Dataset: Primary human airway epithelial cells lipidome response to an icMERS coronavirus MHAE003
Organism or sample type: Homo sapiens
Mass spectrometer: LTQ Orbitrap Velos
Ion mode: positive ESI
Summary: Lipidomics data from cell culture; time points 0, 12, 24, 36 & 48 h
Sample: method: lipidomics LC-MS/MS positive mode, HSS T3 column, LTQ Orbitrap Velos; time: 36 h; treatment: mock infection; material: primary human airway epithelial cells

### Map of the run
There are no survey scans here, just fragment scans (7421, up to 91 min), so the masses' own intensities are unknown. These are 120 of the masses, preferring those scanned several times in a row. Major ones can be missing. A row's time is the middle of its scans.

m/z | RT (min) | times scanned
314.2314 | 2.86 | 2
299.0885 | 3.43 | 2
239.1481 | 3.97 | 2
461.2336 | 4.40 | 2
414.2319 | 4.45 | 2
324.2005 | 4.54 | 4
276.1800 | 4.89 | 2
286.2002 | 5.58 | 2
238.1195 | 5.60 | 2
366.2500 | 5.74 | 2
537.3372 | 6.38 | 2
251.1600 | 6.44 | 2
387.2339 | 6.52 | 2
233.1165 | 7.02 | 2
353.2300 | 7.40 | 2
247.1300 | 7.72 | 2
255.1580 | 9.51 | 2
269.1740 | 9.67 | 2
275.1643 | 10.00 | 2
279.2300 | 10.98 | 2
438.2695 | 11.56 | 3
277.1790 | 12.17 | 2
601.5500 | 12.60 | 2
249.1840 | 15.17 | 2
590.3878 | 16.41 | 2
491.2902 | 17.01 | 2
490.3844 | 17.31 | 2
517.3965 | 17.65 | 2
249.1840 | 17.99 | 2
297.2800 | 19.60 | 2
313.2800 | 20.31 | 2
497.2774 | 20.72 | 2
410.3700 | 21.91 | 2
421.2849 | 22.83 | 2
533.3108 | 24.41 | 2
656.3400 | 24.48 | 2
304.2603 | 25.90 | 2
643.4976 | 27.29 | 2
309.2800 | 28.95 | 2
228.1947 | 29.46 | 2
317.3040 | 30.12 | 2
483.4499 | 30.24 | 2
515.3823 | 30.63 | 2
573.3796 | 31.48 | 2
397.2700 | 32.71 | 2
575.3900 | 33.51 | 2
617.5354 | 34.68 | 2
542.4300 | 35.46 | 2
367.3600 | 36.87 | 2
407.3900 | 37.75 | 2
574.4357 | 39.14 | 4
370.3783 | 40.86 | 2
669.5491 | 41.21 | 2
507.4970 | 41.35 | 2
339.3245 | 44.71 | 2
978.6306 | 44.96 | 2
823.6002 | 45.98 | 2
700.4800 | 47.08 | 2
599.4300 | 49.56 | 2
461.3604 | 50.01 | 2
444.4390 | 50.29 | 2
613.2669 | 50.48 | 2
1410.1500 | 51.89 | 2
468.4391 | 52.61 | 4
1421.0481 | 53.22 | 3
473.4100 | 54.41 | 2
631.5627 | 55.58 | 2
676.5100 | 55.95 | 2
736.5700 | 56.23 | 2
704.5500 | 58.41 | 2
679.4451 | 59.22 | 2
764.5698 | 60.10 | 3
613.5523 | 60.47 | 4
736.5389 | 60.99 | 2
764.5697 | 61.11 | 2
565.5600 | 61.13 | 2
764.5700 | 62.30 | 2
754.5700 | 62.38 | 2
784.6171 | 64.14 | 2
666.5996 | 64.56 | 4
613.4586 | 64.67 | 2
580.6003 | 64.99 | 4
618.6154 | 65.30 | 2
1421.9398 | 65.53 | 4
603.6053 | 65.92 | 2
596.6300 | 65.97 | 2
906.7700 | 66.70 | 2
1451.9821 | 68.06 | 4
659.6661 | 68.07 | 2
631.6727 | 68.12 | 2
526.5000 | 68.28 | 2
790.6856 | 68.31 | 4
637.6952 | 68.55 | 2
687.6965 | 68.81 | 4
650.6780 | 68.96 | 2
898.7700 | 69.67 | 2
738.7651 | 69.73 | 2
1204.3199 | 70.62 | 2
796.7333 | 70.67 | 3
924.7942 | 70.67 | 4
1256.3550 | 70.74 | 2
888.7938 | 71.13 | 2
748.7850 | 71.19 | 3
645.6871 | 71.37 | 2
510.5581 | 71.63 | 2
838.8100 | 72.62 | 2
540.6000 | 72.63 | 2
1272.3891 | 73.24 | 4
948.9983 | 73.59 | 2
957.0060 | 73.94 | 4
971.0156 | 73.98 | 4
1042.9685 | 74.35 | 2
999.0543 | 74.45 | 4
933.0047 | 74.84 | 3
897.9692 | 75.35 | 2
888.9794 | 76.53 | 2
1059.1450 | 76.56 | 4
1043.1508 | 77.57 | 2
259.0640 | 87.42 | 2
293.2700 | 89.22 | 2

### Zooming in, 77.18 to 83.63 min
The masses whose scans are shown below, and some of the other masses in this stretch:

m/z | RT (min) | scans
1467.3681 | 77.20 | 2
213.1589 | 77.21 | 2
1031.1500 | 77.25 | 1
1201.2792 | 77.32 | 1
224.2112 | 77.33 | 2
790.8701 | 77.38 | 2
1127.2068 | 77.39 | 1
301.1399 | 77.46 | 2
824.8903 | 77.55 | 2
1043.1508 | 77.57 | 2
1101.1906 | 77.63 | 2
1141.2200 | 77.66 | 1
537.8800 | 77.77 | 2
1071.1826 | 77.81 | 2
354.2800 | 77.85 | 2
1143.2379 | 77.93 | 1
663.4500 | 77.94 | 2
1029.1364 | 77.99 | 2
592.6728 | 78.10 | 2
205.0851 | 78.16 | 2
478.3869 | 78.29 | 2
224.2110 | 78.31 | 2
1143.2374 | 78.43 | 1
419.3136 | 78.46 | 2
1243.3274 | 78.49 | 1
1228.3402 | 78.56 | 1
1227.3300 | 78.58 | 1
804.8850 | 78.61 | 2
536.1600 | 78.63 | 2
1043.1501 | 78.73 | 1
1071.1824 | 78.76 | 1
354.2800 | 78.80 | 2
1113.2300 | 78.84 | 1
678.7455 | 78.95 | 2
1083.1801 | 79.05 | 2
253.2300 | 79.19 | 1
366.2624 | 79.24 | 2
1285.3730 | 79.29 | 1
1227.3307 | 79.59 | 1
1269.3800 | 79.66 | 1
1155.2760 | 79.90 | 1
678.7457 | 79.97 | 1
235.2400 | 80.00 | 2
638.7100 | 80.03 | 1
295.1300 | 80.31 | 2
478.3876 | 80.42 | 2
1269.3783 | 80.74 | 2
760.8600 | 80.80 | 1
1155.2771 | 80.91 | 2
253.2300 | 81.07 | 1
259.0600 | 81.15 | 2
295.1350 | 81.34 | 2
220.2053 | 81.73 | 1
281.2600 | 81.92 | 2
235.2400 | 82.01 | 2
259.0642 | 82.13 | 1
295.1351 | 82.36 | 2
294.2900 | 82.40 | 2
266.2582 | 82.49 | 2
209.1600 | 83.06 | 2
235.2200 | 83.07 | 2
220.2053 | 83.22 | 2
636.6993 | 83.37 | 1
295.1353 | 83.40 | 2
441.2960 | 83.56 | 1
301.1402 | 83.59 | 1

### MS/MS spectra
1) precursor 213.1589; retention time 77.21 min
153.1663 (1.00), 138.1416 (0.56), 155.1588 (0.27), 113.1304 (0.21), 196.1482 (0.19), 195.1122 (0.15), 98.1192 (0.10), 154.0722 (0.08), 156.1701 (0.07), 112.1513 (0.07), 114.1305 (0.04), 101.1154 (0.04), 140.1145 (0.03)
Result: Ion formula C11H21N2O2+; adduct and structure open. This scan alone may not settle the call. Some main peaks are unassigned, so the spectrum may be mixed.

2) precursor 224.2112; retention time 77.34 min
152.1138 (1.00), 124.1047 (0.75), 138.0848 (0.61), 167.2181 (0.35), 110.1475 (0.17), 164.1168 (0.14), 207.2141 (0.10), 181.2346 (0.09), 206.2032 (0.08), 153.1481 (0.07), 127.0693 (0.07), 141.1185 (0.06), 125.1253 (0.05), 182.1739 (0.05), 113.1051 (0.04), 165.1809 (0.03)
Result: Ion formula C13H26N3+; adduct and structure open. This scan alone may not settle the call. Some main peaks are unassigned, so the spectrum may be mixed.

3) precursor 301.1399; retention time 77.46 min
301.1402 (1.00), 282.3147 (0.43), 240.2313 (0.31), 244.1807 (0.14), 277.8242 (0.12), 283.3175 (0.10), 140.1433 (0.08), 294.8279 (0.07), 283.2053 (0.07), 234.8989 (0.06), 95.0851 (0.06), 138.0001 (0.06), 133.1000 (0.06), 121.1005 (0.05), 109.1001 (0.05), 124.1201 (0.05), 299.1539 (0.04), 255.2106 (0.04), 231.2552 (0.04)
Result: Best ion formula, uncertain: C13H21N2O6+. This spectrum alone may not be enough to confirm it.

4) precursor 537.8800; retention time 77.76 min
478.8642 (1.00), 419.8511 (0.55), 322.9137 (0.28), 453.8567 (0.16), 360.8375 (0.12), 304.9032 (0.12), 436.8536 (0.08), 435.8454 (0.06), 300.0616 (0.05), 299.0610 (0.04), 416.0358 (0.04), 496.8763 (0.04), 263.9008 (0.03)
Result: Reads as inorganic or metal-containing ion.

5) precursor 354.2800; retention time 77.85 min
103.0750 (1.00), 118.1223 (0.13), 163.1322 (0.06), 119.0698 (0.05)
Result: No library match. Formula: undetermined. Low-mass fragments fit 163.1322 C8H19O3+, 119.0698 C5H11O3+, 118.1223 C6H16NO+.

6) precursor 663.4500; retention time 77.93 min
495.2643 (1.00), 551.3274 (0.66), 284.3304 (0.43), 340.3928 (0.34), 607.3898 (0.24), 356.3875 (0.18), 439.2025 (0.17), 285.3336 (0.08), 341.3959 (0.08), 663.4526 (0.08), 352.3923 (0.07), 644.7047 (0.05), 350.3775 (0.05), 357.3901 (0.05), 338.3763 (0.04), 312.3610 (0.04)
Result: [M+H]+ of C42H63O4P, probably Tris(2,4-di-tert-butylphenyl)phosphate, CC(C)(C)c1ccc(OP(=O)(Oc2ccc(C(C)(C)C)cc2C(C)(C)C)Oc2ccc(C(C)(C)C)cc2C(C)(C)C)c(C(C)(C)C)c1. This scan alone may not settle the call.
Ranked candidates for C42H63O4P [M+H]+:
Tris(2,4-di-tert-butylphenyl)phosphate, CC(C)(C)c1ccc(OP(=O)(Oc2ccc(C(C)(C)C)cc2C(C)(C)C)Oc2ccc(C(C)(C)C)cc2C(C)(C)C)c(C(C)(C)C)c1 71%
tris(3,5-ditert-butylphenyl) phosphate, CC(C)(C)c1cc(OP(=O)(Oc2cc(C(C)(C)C)cc(C(C)(C)C)c2)Oc2cc(C(C)(C)C)cc(C(C)(C)C)c2)cc(C(C)(C)C)c1 4%
none of these 25%
Fragment ions:
663.4526 = C42H64O4P+ (precursor)
607.3898 = C38H56O4P+
551.3274 = C34H48O4P+
495.2643 = C30H40O4P+
439.2025 = C26H32O4P+

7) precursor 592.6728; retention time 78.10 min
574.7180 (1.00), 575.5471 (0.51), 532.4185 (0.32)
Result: Best ion formula, uncertain: C41H86N+.

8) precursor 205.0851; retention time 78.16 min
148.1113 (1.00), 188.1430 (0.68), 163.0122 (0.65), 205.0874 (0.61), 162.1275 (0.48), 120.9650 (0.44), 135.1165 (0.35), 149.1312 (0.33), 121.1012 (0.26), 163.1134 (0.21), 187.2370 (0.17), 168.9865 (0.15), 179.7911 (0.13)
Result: Best ion formula, uncertain: C12H13O3+. This scan alone may not settle the call.

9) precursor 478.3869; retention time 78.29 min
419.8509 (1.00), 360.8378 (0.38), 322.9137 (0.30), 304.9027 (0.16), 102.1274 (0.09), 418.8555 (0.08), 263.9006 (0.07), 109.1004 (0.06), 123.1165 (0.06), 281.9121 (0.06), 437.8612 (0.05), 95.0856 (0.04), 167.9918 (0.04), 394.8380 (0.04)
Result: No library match. Formula: undetermined. Low-mass fragments fit 123.1165 C9H15+, 109.1004 C8H13+, 102.1274 C6H16N+.

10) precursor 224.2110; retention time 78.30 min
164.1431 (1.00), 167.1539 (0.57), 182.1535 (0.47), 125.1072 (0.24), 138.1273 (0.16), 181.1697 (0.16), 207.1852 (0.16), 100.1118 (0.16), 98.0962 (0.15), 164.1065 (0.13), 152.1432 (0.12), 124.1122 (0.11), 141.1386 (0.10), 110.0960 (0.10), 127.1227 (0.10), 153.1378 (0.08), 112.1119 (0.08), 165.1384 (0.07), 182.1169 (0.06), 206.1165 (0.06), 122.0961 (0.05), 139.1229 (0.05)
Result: Ion C13H26N3+, likely [M+H]+ of C13H25N3; structure open.
Ranked candidates for C13H25N3 [M+H]+:
CC(C)C1N2CC3(C)CN1CC(C)(C2)C3N 11%
none of these 89%
Fragment ions:
207.1852 = C13H23N2+
181.1697 = C11H21N2+
167.1539 = C10H19N2+
165.1384 = C10H17N2+
164.1431 = C11H18N+
153.1378 = C9H17N2+
152.1432 = C10H18N+
141.1386 = C8H17N2+
139.1229 = C8H15N2+
138.1273 = C9H16N+
127.1227 = C7H15N2+
125.1072 = C7H13N2+
124.1122 = C8H14N+
122.0961 = C8H12N+
112.1119 = C7H14N+
110.0960 = C7H12N+
100.1118 = C6H14N+
98.0962 = C6H12N+

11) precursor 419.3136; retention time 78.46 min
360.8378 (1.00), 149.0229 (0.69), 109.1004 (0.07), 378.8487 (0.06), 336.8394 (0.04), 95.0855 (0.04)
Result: Ion C26H43O4+, likely [M+H]+ of C26H42O4; structure open. Some main peaks are unassigned, so the spectrum may be mixed.

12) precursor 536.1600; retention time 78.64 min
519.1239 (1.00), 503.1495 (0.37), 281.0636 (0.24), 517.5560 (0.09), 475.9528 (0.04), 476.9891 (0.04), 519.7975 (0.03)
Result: Reads as siloxane background ion. This scan alone may not settle the call.

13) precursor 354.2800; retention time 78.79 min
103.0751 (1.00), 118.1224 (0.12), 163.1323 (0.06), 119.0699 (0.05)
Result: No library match. Formula: undetermined. Low-mass fragments fit 163.1323 C8H19O3+, 119.0699 C5H11O3+, 118.1224 C6H16NO+.

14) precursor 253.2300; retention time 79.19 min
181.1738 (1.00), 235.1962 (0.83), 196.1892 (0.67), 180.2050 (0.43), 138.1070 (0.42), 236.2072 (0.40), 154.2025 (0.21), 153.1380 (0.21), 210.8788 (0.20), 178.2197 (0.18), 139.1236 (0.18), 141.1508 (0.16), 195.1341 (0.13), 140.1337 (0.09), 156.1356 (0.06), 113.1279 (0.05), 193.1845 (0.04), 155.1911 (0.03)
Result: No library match. Formula: undetermined. Low-mass fragments fit 139.1236 C8H15N2+.

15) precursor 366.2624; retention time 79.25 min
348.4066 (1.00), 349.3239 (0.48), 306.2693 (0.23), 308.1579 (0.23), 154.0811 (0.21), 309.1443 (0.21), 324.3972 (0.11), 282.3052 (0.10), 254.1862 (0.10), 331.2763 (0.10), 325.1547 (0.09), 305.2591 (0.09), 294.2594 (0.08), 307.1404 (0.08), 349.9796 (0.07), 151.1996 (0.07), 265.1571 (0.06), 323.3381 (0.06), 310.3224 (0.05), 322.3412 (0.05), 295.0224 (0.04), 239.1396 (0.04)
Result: Best ion formula, uncertain: C21H36NO4+. Some main peaks are unassigned, so the spectrum may be mixed.

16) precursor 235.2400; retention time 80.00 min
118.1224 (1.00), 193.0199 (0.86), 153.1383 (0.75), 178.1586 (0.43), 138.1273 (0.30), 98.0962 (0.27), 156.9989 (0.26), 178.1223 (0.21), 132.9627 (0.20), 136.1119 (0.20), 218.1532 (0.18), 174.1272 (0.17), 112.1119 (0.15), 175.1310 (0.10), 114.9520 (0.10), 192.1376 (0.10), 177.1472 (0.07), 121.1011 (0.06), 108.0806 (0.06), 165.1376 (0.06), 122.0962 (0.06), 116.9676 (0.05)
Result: Possibly a dimer of the ion at 118.1224. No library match. Formula: undetermined. Low-mass fragments fit 121.1011 C9H13+.

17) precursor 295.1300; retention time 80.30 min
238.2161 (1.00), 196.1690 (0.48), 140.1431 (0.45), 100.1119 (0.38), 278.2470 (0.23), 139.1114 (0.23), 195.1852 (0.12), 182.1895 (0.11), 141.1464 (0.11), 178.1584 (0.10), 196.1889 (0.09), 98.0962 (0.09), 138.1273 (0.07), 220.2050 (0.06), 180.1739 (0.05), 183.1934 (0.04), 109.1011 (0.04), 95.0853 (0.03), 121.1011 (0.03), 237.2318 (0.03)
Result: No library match. Formula: undetermined. Low-mass fragments fit 140.1431 C9H18N+, 138.1273 C9H16N+, 100.1119 C6H14N+, 98.0962 C6H12N+.

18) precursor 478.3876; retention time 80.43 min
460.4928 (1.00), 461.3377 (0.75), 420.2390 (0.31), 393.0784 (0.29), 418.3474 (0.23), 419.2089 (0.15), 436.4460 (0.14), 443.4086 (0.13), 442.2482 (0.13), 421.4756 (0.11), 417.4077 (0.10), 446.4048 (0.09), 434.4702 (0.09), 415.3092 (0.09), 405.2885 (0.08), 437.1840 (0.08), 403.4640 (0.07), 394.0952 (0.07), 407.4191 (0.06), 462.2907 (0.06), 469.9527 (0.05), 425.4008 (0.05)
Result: Best ion formula, uncertain: C29H52NO4+. Some main peaks are unassigned, so the spectrum may be mixed.

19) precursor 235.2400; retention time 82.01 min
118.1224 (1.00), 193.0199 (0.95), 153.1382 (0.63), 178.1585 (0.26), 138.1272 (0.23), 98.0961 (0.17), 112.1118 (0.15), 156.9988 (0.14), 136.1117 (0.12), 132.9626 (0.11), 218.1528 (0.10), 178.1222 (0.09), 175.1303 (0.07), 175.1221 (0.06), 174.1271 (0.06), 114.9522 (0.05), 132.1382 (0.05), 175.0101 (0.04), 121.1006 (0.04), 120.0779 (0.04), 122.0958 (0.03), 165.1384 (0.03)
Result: Possibly a dimer of the ion at 118.1224. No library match. Formula: undetermined.

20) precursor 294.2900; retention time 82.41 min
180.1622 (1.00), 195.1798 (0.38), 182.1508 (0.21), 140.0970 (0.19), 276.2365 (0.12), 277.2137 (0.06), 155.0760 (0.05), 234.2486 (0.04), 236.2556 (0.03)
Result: Ion C18H36N3+, likely [M+H]+ of C18H35N3; structure open. This scan alone may not settle the call.

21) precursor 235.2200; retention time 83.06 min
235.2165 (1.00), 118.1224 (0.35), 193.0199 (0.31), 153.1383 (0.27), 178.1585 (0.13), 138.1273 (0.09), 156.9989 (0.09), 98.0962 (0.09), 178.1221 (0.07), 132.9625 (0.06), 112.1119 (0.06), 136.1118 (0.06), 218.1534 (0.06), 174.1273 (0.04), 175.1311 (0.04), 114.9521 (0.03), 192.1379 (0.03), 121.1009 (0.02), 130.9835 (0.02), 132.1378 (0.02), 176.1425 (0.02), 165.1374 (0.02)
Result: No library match. Formula: undetermined.

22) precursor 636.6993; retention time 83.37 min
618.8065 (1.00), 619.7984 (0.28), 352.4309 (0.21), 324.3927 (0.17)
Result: Reads as inorganic or metal-containing ion.

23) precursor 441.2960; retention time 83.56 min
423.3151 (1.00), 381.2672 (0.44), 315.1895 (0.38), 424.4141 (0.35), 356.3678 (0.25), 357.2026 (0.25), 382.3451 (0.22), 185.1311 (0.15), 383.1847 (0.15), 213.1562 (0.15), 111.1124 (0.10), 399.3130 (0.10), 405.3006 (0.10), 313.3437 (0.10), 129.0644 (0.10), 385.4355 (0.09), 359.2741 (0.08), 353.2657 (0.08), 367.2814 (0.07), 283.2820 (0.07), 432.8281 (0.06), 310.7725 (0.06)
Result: Best ion formula, uncertain: C26H42NaO4+. Another ion of the same compound would help confirm this. Some main peaks are unassigned, so the spectrum may be mixed.

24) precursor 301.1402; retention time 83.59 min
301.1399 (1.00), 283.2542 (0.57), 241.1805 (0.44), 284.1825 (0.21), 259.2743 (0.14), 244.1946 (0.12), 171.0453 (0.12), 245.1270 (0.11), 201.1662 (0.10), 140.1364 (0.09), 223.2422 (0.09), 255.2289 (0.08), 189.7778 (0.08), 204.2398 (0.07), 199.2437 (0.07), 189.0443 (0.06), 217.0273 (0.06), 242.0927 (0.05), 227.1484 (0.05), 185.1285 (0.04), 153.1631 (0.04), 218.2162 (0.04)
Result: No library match. Formula: undetermined.

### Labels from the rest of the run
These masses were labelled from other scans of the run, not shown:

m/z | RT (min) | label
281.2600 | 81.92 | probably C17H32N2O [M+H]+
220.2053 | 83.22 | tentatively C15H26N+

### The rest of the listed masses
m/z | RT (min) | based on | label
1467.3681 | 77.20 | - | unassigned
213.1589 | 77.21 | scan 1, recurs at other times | probably C11H21N2O2+ (the spectrum may be mixed) (perhaps background, or a peak's tail)
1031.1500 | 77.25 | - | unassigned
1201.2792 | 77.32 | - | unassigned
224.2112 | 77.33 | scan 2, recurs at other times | probably C13H26N3+ (the spectrum may be mixed) (perhaps background, or a peak's tail)
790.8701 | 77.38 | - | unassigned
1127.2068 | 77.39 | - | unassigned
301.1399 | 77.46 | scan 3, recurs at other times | tentatively C13H21N2O6+ (perhaps background, or a peak's tail)
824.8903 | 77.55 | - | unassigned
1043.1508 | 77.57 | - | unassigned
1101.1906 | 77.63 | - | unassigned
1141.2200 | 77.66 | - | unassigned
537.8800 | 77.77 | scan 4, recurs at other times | probably an inorganic or metal-containing ion (perhaps background, or a peak's tail)
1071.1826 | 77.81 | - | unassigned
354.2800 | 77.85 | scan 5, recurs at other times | unassigned (perhaps background, or a peak's tail)
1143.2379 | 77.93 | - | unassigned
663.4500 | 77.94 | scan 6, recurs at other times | likely Tris(2,4-di-tert-butylphenyl)phosphate, C42H63O4P [M+H]+, usually a lab contaminant (perhaps background, or a peak's tail)
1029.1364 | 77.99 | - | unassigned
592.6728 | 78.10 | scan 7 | tentatively C41H86N+
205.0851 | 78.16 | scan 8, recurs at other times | tentatively C12H13O3+ (perhaps background, or a peak's tail)
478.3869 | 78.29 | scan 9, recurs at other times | unassigned (perhaps background, or a peak's tail)
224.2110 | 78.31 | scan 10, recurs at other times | probably C13H25N3 [M+H]+ (perhaps background, or a peak's tail)
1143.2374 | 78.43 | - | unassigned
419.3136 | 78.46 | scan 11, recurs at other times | probably C26H42O4 [M+H]+ (the spectrum may be mixed) (perhaps background, or a peak's tail)
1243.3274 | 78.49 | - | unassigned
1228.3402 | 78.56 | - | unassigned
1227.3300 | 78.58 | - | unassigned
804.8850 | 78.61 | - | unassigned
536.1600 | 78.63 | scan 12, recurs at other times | probably a siloxane background ion (perhaps background, or a peak's tail)
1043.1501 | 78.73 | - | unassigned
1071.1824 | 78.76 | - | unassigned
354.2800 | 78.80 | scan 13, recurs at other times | unassigned (perhaps background, or a peak's tail)
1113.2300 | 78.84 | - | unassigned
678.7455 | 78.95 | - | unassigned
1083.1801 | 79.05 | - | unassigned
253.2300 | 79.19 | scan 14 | unassigned
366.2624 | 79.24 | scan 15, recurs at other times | tentatively C21H36NO4+ (the spectrum may be mixed) (perhaps background, or a peak's tail)
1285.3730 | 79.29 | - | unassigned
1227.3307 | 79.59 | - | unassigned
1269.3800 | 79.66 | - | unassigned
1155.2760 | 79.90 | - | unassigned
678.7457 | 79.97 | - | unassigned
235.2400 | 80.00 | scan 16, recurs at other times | unassigned (perhaps background, or a peak's tail)
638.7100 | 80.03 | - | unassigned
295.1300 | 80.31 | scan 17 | unassigned
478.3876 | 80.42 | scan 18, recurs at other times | tentatively C29H52NO4+ (the spectrum may be mixed) (perhaps background, or a peak's tail)
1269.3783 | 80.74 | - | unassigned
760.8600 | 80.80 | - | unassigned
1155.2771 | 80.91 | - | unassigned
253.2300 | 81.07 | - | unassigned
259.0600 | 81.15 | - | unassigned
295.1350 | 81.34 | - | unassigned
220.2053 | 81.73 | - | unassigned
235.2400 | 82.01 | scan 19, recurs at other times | unassigned (perhaps background, or a peak's tail)
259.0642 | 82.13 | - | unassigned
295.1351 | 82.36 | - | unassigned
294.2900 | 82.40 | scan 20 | probably C18H35N3 [M+H]+
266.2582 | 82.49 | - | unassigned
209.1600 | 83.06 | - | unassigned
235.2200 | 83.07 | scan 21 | unassigned
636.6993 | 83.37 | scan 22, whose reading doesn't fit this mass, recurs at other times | unassigned (perhaps background, or a peak's tail)
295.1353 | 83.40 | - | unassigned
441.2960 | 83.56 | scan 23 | tentatively C26H42NaO4+ (the spectrum may be mixed)
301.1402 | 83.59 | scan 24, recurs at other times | unassigned (perhaps background, or a peak's tail)